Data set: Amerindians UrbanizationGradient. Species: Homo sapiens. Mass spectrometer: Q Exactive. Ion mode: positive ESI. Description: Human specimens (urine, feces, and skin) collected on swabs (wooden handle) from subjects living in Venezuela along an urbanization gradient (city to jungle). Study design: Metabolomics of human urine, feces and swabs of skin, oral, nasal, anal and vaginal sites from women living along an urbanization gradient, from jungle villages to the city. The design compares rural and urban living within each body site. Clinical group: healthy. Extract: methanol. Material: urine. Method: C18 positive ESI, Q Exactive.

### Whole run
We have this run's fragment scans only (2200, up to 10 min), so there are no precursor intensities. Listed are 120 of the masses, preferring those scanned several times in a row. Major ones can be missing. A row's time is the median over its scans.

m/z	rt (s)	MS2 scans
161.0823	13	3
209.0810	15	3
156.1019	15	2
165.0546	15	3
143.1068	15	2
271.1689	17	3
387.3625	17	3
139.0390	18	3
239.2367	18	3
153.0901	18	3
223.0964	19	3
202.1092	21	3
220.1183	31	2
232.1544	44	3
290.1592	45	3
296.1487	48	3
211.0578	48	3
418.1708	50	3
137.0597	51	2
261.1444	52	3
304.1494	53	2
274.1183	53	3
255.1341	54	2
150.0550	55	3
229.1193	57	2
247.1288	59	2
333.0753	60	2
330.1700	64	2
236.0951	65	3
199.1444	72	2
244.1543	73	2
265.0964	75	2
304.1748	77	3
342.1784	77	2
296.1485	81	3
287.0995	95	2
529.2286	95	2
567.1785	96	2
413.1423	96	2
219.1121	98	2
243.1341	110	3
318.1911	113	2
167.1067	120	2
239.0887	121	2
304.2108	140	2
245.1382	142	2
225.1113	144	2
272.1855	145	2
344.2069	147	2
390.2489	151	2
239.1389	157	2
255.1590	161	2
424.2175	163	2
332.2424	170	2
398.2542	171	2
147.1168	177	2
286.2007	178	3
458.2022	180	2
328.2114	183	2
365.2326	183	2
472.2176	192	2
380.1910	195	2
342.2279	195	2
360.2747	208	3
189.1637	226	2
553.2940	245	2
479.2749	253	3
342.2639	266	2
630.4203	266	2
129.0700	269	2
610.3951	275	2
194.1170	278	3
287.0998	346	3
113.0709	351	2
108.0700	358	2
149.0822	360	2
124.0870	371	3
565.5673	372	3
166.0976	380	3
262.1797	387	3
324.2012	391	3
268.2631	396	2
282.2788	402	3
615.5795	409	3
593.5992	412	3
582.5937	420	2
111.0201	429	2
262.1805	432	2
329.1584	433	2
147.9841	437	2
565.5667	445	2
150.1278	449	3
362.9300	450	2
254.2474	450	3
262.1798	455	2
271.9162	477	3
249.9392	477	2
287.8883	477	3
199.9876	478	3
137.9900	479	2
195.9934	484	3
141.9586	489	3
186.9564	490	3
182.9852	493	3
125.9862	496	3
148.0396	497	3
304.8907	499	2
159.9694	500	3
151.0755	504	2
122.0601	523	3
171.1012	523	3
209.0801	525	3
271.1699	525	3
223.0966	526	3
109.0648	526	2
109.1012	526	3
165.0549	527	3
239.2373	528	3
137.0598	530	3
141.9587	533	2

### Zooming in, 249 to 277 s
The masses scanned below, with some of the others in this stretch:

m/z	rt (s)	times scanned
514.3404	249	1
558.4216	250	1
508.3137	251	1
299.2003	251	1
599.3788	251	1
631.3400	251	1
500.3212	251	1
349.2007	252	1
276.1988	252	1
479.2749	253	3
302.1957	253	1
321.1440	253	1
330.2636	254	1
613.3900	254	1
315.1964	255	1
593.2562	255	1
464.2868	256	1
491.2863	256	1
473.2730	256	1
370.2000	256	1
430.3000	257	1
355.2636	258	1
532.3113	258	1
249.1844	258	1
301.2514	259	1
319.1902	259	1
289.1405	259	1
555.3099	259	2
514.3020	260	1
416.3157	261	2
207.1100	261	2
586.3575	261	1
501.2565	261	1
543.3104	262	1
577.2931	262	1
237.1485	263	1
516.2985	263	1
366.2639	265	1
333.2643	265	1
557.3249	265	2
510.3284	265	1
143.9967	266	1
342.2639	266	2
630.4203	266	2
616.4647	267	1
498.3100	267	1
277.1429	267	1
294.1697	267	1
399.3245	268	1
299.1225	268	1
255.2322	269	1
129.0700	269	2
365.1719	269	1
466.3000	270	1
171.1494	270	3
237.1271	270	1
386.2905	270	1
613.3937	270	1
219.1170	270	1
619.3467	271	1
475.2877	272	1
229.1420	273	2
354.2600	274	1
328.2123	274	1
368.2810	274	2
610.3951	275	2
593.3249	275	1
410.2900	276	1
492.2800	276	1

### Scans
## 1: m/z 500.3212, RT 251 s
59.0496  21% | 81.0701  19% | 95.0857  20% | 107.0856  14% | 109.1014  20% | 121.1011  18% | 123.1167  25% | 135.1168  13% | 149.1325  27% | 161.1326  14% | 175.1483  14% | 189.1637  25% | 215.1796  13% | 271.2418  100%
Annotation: Tentative composition C26H46NO8+. Confidence 0.70.

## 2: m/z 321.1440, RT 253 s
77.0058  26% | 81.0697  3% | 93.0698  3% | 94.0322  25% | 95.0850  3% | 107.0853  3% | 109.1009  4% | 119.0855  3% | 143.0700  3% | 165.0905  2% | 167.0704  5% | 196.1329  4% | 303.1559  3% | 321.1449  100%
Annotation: Tentative composition C16H21N2O5+. This spectrum alone may not be enough to confirm it.

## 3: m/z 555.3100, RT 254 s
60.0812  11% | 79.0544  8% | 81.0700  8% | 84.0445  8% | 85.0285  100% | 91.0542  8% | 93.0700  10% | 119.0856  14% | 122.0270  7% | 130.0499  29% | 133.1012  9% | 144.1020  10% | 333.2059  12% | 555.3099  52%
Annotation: Small ions: 130.0499 C5H8NO3+, 119.0856 C9H11+, 93.0700 C7H9+, 85.0285 C4H5O2+, 60.0812 C3H10N+. Candidate ion formulas, none certain: C28H47N2O7S+, score 0.23.

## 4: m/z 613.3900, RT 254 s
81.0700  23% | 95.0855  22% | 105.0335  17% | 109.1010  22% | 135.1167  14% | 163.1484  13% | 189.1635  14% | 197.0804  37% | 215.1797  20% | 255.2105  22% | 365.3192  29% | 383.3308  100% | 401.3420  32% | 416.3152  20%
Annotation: Small ions: 163.1484 C12H19+, 135.1167 C10H15+, 109.1010 C8H13+, 95.0855 C7H11+, 81.0700 C6H9+.

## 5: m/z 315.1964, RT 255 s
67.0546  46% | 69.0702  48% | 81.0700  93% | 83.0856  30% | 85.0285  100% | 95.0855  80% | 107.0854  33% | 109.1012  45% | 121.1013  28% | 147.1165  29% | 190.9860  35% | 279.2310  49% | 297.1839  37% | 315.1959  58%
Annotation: Tentative composition C20H27O3+. This scan alone may not settle the call. Confidence 0.87.

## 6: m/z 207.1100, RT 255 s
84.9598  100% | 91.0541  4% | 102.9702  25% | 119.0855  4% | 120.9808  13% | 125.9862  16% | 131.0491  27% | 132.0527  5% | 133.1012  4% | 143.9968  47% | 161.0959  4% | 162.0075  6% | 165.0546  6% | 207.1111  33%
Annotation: The ion is C9H16N2NaO2+. Another ion of the same compound would help confirm this. Some main peaks are unassigned, so the spectrum may be mixed.

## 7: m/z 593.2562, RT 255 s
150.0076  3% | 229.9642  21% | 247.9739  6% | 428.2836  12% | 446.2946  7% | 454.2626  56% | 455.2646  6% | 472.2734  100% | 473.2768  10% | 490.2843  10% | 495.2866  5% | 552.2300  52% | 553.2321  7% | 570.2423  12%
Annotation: Candidate ion formulas, none certain: C30H42KN4O4S+, score 0.64. The first would be C30H42N4O4S as [M+K]+. If C30H42KN4O4S+: assigned ions: 552.2300 C28H39KN3O4S+, 472.2734 C28H39KN3O+, 454.2626 C28H37KN3+.

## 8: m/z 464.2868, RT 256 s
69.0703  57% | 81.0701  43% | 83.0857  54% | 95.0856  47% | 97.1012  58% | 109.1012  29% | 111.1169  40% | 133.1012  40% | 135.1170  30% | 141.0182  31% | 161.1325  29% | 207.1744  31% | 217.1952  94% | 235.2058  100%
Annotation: Tentative composition C22H42NO9+.

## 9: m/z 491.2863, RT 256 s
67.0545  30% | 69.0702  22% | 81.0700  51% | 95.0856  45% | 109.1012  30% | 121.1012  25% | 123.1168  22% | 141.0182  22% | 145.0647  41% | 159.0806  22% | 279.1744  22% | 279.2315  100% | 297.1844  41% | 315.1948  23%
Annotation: Peaks explained: 279.2315 C18H31O2+, 81.0700 C6H9+. Ion C24H43O10+, likely [M+H]+ of C24H42O10; structure open. Confidence 0.84. Class: Fatty Acyls.
Possible structures for C24H42O10 [M+H]+ (probability):
  9-Hydroxy-10-O-glucuronoside-12Z-octadecenoate, CCCCCC=CCC(OC1OC(C(=O)O)C(O)C(O)C1O)C(O)CCCCCCCC(=O)O 10%
  12-Hydroxy-13-O-glucuronoside-octadec-9Z-enoate, CCCCCC(O)C(CC=CCCCCCCCC(=O)O)OC1OC(C(=O)O)C(O)C(O)C1O 8%
  12-O-Glucuronoside-13-hydroxyoctadec-9Z-enoate, CCCCCC(OC1OC(C(=O)O)C(O)C(O)C1O)C(O)CC=CCCCCCCCC(=O)O 8%
  not listed 74%

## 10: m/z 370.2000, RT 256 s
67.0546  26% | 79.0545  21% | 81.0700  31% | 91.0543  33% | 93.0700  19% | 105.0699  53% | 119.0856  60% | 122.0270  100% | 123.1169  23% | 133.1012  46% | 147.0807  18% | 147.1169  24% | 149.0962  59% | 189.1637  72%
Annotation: Small ions: 149.0962 C10H13O+, 133.1012 C10H13+, 119.0856 C9H11+, 105.0699 C8H9+, 91.0543 C7H7+.

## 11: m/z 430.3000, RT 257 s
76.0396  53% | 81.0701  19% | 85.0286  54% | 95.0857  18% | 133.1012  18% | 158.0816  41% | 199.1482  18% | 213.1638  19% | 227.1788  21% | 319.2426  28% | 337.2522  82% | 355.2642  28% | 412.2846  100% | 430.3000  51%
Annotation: Small ions: 158.0816 C7H12NO3+, 133.1012 C10H13+, 85.0286 C4H5O2+, 81.0701 C6H9+, 76.0396 C2H6NO2+.

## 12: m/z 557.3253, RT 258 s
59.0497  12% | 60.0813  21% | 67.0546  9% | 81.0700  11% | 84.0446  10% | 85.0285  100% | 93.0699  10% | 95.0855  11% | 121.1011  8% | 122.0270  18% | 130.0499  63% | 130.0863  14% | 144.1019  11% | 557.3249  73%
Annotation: Small ions: 130.0499 C5H8NO3+, 85.0285 C4H5O2+, 81.0700 C6H9+, 60.0813 C3H10N+, 59.0497 C3H7O+. Candidate ion formulas, none certain: C28H49N2O7S+, score 0.08.

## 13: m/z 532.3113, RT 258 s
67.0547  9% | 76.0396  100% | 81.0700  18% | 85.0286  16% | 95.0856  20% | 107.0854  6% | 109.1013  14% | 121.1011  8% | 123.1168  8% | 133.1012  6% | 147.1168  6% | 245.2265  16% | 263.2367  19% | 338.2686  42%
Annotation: Tentative composition C26H46NO10+. Another ion of the same compound would help confirm this. Confidence 0.88.

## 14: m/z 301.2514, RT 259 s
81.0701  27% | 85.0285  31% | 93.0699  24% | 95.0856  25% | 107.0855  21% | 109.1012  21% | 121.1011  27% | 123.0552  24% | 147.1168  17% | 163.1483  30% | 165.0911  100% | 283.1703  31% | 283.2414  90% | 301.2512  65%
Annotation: Mass differences fit H2O to 283.2414. Assigned product ions: 283.2414 C21H31+, 163.1483 C12H19+, 121.1011 C9H13+, 81.0701 C6H9+. Tentative composition C21H33O+. Confidence 0.76.

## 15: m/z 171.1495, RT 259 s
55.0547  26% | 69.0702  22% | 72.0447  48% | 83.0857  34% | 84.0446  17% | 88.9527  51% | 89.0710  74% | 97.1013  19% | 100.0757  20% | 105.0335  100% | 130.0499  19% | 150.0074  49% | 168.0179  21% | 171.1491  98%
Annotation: Ion C9H19N2O+, likely [M+H]+ of C9H18N2O; structure open. This scan alone may not settle the call. Confidence 0.84.

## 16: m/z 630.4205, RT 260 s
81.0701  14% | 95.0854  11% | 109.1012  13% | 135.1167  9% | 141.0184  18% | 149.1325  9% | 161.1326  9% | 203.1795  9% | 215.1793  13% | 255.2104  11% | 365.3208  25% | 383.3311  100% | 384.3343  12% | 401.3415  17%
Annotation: Ion C33H60NO10+, likely [M+NH4]+ of C33H56O10; structure open.

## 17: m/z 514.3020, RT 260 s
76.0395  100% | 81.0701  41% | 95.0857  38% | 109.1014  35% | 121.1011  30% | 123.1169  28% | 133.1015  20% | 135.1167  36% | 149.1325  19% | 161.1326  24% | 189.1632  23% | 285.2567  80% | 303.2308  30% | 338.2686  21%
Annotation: Mass differences fit C6H8O6 to 338.2686. Tentative composition C26H44NO9+. Another ion of the same compound would help confirm this. Confidence 0.51.

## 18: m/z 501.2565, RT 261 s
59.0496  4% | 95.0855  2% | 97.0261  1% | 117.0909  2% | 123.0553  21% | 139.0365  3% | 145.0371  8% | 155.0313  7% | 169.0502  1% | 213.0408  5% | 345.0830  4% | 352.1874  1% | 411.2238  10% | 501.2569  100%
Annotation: Small ions: 95.0855 C7H11+, 59.0496 C3H7O+.

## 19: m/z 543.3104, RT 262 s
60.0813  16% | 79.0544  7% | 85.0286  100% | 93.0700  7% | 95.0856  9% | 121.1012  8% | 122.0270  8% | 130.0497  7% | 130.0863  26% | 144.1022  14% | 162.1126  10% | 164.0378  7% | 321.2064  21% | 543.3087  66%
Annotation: Candidate ion formulas, none certain: C27H47N2O7S+, score 0.60. If C27H47N2O7S+: peaks explained: 321.2064 C19H29O4+, 162.1126 C7H16NO3+, 144.1022 C7H14NO2+, 130.0863 C6H12NO2+, 85.0286 C4H5O2+, 60.0813 C3H10N+.

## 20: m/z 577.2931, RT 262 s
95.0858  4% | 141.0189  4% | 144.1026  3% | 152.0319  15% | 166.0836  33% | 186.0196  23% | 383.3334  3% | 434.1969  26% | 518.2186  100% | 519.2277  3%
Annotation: Mass differences fit C3H9N to 518.2186. Assigned ions: 518.2186 C25H37NNaO7S+, 434.1969 C21H33NNaO5S+, 166.0836 C7H13NNaO2+, 152.0319 C5H7NNaO3+, 141.0189 C6H5O4+, 95.0858 C7H11+. Tentative composition C28H46N2NaO7S+. Confidence 0.57.

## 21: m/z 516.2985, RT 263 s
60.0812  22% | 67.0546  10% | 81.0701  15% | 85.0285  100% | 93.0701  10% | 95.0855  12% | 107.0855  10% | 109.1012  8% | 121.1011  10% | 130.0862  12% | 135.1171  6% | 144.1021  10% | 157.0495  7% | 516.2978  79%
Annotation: Candidate ion formulas, none certain: C26H46NO7S+, score 0.80. The first would be C26H45NO7S as [M+H]+. If C26H46NO7S+: assigned ions: 85.0285 C4H5O2+, 60.0812 C3H10N+.

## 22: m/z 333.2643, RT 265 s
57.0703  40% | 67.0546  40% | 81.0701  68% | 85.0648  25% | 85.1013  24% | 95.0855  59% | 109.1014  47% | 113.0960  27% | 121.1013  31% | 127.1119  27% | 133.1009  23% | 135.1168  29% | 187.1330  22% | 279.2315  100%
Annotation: Mass differences fit 3 H2O to 279.2315. Ion C18H37O5+, likely [M+H]+ of C18H36O5; structure open. Confidence 0.98. Class: Fatty Acyls.
Possible structures for C18H36O5 [M+H]+ (probability):
  9,11,12-trihydroxyoctadecanoic acid, CCCCCCC(O)C(O)CC(O)CCCCCCCC(=O)O 9%
  10,11,12-trihydroxyoctadecanoic acid, CCCCCCC(O)C(O)C(O)CCCCCCCCC(=O)O 6%
  9,10,12-trihydroxyoctadecanoic acid, CCCCCCC(O)CC(O)C(O)CCCCCCCC(=O)O 5%
  not listed 80%

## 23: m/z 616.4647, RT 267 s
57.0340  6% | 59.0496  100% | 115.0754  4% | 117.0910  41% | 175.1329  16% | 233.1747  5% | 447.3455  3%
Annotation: Fragments: 175.1329 C9H19O3+, 117.0910 C6H13O2+, 59.0496 C3H7O+, 57.0340 C3H5O+. Likely PPG (10), CC(O)COC(C)COC(C)COC(C)COC(C)COC(C)COC(C)COC(C)COC(C)COC(C)CO (C30H62O11, [M+NH4]+). Confidence 0.81. Class: Organooxygen compounds.
Possible structures for C30H62O11 [M+NH4]+ (probability):
  PPG (10), CC(O)COC(C)COC(C)COC(C)COC(C)COC(C)COC(C)COC(C)COC(C)COC(C)CO 81%
  CC(O)COC(C)COC(C)COC(C)COC(C)COCC(C)OCC(C)OCC(C)OCC(C)OCC(C)O 6%
  not listed 13%

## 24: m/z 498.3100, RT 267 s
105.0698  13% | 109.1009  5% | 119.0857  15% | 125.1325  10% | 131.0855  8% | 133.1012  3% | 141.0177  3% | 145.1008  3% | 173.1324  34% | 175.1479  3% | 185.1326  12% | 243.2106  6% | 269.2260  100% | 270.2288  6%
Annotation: Small ions: 173.1324 C13H17+, 131.0855 C10H11+, 125.1325 C9H17+, 119.0857 C9H11+, 105.0698 C8H9+.

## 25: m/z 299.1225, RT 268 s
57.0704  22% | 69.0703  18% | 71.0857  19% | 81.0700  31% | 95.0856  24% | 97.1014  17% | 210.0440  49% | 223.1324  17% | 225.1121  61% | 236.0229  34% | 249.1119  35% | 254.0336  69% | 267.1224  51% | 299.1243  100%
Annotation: Small ions: 95.0856 C7H11+, 81.0700 C6H9+, 71.0857 C5H11+, 69.0703 C5H9+, 57.0704 C4H9+.

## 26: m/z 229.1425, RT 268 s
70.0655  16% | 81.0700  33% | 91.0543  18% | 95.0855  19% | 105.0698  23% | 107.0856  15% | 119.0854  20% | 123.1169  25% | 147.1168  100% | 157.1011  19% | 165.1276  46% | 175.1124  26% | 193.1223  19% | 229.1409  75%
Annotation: Mass differences fit 2 H2O to 193.1223, CH2O2 + H2O to 165.1276. Small ions: 165.1276 C11H17O+, 123.1169 C9H15+, 95.0855 C7H11+, 81.0700 C6H9+, 70.0655 C4H8N+.

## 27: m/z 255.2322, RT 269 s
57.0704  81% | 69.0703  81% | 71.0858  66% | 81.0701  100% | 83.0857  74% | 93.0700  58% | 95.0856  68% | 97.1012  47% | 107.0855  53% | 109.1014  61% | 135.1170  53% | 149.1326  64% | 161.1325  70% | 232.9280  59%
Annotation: Small ions: 95.0856 C7H11+, 83.0857 C6H11+, 81.0701 C6H9+, 69.0703 C5H9+, 57.0704 C4H9+.

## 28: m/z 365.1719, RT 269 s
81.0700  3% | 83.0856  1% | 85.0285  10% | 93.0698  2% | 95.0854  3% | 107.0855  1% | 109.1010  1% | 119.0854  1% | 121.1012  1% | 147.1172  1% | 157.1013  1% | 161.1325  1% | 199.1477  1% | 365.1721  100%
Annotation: Candidate ion formulas, none certain: C16H30O7P+, score 0.62; C18H25N2O6+, score 0.14; C21H26NaO4+, score 0.10. The first would be C16H29O7P as [M+H]+. If C16H30O7P+: fragments: 161.1325 C12H17+, 119.0854 C9H11+, 95.0854 C7H11+, 93.0698 C7H9+, 85.0285 C4H5O2+, 81.0700 C6H9+.

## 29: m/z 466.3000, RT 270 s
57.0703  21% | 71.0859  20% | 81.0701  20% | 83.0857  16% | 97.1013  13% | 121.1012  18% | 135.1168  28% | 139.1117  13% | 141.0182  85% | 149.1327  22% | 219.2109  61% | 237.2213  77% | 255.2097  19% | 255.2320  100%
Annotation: Assigned product ions: 255.2320 C16H31O2+, 237.2213 C16H29O+, 141.0182 C6H5O4+. Ion C22H44NO9+, likely [M+NH4]+ of C22H40O9; structure open. Confidence 0.77.

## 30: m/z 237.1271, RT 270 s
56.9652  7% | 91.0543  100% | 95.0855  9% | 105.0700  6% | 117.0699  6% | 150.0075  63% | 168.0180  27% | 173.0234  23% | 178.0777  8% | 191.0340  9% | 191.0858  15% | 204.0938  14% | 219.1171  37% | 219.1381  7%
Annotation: Mass differences fit H2O to 219.1171, C2H6O to 191.0858. Assigned product ions: 219.1171 C17H15+, 191.0858 C15H11+, 91.0543 C7H7+. Ion C17H17O+, likely [M+H]+ of C17H16O; structure open. Confidence 0.76.
Possible structures for C17H16O [M+H]+ (probability):
  OCC1CC2c3ccccc3C1c1ccccc12 11%
  OCC12CCC(c3ccccc31)c1ccccc12 10%
  not listed 79%

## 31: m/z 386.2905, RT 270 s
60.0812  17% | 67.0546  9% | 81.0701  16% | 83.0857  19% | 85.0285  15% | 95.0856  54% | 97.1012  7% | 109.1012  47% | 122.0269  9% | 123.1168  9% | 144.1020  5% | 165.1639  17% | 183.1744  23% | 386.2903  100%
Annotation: Peaks explained: 183.1744 C12H23O+, 109.1012 C8H13+, 95.0856 C7H11+, 83.0857 C6H11+. Ion C21H40NO5+, likely [M+H]+ of C21H39NO5; structure open. Confidence 0.83.

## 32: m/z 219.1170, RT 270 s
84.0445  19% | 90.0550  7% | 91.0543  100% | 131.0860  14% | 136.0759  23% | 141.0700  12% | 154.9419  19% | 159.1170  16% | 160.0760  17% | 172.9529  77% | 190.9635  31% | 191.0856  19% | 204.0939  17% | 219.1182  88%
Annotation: Mass differences fit C2H4 to 191.0856, C6H6 to 141.0700. The ion is C17H15+. Another ion of the same compound would help confirm this.

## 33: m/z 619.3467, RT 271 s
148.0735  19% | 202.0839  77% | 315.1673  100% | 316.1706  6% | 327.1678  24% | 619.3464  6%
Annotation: Assigned product ions: 202.0839 C10H13NNaO2+, 148.0735 C7H11NNaO+. Likely Stercobilinogen, CCC1C(=O)NC(Cc2[nH]c(Cc3[nH]c(CC4NC(=O)C(C)C4CC)c(C)c3CCC(=O)O)c(CCC(=O)O)c2C)C1C (C33H48N4O6, [M+Na]+). Confidence 0.77.
Possible structures for C33H48N4O6 [M+Na]+ (probability):
  Stercobilinogen, CCC1C(=O)NC(Cc2[nH]c(Cc3[nH]c(CC4NC(=O)C(C)C4CC)c(C)c3CCC(=O)O)c(CCC(=O)O)c2C)C1C 77%
  not listed 23%

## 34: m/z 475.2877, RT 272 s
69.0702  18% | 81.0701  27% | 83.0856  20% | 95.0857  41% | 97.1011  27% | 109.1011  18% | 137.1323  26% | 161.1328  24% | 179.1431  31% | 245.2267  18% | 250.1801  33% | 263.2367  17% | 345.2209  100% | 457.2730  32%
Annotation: Small ions: 161.1328 C12H17+, 137.1323 C10H17+, 97.1011 C7H13+, 95.0857 C7H11+, 81.0701 C6H9+.

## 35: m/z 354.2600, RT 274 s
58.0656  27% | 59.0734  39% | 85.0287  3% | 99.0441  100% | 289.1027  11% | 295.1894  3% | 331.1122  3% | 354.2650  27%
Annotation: Small ions: 99.0441 C5H7O2+, 58.0656 C3H8N+.

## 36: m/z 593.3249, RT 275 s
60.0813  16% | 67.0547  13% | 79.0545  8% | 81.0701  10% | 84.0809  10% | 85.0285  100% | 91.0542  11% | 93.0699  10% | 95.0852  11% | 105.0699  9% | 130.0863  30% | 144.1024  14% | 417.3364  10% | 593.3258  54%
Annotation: Small ions: 144.1024 C7H14NO2+, 95.0852 C7H11+, 85.0285 C4H5O2+, 67.0547 C5H7+, 60.0813 C3H10N+. Candidate ion formulas, none certain: C31H49N2O7S+, score 0.14.

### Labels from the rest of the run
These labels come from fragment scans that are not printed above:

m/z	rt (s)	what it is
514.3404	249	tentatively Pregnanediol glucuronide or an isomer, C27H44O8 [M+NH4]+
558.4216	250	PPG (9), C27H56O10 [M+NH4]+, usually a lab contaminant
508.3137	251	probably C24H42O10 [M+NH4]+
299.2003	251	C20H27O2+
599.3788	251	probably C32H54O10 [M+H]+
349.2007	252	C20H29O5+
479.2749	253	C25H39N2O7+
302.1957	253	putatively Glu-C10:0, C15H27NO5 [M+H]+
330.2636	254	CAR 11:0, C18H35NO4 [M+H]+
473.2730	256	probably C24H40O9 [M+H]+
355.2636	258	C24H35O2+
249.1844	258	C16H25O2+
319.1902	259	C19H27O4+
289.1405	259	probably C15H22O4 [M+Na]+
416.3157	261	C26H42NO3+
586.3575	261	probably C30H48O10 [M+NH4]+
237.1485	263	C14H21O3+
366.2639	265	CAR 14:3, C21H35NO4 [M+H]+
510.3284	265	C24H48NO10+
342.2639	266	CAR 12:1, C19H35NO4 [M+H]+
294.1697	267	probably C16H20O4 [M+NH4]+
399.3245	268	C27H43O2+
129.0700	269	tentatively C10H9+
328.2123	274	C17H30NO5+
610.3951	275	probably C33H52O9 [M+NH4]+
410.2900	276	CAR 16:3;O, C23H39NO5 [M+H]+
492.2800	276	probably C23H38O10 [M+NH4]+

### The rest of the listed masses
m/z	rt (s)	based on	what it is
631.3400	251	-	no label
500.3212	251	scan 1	tentatively C26H46NO8+
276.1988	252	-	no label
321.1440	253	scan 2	tentatively C16H21N2O5+
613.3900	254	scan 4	no label
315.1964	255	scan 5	tentatively C20H27O3+
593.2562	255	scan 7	no label
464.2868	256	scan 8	tentatively C22H42NO9+
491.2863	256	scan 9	probably C24H42O10 [M+H]+
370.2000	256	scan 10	no label
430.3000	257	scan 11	no label
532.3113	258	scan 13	tentatively C26H46NO10+
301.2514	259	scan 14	tentatively C21H33O+
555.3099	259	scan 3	no label
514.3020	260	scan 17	tentatively C26H44NO9+
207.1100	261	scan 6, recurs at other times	probably C9H16N2NaO2+ (the spectrum may be mixed) (perhaps background, or a peak's tail)
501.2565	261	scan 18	no label
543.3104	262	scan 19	no label
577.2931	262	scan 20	tentatively C28H46N2NaO7S+
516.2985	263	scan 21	no label
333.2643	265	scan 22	probably C18H36O5 [M+H]+
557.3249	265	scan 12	no label
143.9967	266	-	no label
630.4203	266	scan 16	probably C33H56O10 [M+NH4]+
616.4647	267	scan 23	likely PPG (10), C30H62O11 [M+NH4]+, usually a lab contaminant
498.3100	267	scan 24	no label
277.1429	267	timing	probably [M+H]+ of the molecule that gives 294.1697 (C16H20O4)
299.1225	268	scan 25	no label
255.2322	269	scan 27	no label
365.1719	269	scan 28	no label
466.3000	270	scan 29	probably C22H40O9 [M+NH4]+
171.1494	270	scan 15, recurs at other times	probably C9H18N2O [M+H]+ (perhaps background, or a peak's tail)
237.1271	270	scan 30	probably C17H16O [M+H]+
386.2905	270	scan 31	probably C21H39NO5 [M+H]+
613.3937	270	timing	probably [M+H]+ of the molecule that gives 630.4203 (C33H56O10)
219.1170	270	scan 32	probably C17H15+
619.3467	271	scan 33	likely Stercobilinogen, C33H48N4O6 [M+Na]+
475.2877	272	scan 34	no label
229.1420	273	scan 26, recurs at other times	no label (perhaps background, or a peak's tail)
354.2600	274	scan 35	no label
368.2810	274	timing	probably [M+H-H2O]+ of the molecule that gives 386.2905 (C21H39NO5)
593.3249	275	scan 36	no label

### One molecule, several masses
- At 266 s, 2 masses probably come from one molecule, C33H56O10: 630.4203 [M+NH4]+ and 613.3937 [M+H]+.
- At 267 s, 2 masses probably come from one molecule, C16H20O4: 294.1697 [M+NH4]+ and 277.1429 [M+H]+.
- At 270 s, 2 masses probably come from one molecule, C21H39NO5: 386.2905 [M+H]+ and 368.2810 [M+H-H2O]+.